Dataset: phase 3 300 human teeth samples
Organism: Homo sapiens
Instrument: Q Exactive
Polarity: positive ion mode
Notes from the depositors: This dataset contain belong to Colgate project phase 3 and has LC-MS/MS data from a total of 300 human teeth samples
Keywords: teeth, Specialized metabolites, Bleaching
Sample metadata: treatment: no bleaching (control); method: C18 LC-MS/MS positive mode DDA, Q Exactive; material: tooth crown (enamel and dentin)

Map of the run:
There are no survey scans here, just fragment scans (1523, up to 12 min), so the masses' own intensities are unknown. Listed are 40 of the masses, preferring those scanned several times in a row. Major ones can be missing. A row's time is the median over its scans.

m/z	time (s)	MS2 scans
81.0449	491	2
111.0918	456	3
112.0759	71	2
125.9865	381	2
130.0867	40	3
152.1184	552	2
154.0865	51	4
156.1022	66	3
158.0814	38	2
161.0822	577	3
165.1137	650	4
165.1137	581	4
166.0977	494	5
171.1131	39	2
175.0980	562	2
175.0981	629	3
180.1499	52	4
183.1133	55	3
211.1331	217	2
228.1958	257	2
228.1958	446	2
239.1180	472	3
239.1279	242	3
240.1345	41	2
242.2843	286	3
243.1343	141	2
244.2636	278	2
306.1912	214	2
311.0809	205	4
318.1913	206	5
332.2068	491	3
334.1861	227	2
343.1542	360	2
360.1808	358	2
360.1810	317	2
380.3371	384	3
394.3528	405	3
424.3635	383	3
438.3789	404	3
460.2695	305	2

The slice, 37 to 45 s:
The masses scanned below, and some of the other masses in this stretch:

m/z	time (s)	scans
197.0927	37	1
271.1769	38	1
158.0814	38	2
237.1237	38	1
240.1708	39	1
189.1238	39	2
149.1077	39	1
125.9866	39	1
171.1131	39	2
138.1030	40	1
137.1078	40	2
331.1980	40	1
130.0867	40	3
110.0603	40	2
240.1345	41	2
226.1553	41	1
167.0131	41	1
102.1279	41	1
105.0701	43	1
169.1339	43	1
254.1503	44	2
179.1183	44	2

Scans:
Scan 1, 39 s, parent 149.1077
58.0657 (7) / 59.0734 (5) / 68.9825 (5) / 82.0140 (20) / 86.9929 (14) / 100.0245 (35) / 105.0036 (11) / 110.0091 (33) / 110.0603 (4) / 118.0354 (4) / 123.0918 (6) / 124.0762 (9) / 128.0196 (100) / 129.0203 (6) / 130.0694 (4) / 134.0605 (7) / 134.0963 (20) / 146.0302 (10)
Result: Ion formula C9H13N2+; adduct and structure open. A better scan would help confirm this. Much of the strong signal is not assigned to this ion.

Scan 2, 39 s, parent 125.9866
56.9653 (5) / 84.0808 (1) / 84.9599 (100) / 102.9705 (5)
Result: Probably not a sample metabolite as such: calcium adduct ion, CaC3H4NO2+. Confidence 0.65.

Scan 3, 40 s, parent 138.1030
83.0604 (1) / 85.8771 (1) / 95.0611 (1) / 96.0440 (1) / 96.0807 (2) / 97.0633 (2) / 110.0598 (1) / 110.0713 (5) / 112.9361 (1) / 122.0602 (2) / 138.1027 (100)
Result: Ion formula probably C7H12N3+. Confidence 0.83.
Assigned peaks: 83.0604 C4H7N2+; 95.0611 C5H7N2+; 96.0807 C6H10N+; 110.0713 C5H8N3+; 138.1027 precursor

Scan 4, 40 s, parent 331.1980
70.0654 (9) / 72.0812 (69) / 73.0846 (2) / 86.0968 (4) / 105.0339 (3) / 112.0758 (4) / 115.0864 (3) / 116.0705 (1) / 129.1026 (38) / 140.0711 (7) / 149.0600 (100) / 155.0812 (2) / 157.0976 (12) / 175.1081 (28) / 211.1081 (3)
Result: Ion formula probably C14H27N4O5+. Confidence 0.55.
Assigned peaks: 70.0654 C4H8N+; 72.0812 C4H10N+; 112.0758 C6H10NO+; 129.1026 C6H13N2O+; 140.0711 C7H10NO2+; 149.0600 C9H9O2+; 157.0976 C7H13N2O2+; 175.1081 C7H15N2O3+

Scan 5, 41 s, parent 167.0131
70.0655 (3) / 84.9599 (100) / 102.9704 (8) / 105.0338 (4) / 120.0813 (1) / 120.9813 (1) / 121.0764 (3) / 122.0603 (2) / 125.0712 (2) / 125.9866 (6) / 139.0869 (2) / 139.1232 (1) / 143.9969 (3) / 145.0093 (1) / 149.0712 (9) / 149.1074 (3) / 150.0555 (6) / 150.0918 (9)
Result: Probably not a sample metabolite as such: calcium adduct ion, CaC5H7N2O2+. Confidence 0.65.

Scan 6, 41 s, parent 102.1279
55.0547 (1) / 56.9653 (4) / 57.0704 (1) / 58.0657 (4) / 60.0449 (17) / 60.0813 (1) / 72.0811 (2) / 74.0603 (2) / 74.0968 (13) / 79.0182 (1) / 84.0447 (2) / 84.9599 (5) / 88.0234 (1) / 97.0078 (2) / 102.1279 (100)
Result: Ion formula probably C6H16N+.

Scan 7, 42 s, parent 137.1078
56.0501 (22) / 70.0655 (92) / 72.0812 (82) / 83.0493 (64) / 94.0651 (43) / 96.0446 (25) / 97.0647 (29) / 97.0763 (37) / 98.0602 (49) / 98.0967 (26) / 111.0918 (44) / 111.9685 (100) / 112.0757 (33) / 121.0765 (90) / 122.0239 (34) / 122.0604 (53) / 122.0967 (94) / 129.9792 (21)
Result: Ion formula C8H13N2+; adduct and structure open. A better scan would help confirm this.

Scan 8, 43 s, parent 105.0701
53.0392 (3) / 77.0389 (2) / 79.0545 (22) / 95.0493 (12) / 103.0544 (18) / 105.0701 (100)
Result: Ion formula C8H9+; adduct and structure open.

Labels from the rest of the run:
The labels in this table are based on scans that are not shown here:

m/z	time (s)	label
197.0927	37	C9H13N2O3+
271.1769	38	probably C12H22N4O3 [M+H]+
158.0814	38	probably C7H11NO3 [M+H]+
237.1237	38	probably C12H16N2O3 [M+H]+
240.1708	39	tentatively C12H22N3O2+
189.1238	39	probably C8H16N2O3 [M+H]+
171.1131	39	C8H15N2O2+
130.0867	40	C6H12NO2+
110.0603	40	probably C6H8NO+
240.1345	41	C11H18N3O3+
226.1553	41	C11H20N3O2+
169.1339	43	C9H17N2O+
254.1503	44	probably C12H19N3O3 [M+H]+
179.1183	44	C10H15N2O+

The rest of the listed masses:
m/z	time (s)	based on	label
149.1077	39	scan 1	probably C9H13N2+ (the spectrum may be mixed)
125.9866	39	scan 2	probably a calcium adduct ion
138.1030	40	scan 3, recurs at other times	tentatively C7H12N3+ (perhaps background, or a peak's tail)
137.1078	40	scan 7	probably C8H13N2+
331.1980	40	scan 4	tentatively C14H27N4O5+
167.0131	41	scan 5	probably a calcium adduct ion
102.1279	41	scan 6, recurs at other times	tentatively C6H16N+ (perhaps background, or a peak's tail)
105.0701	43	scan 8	probably C8H9+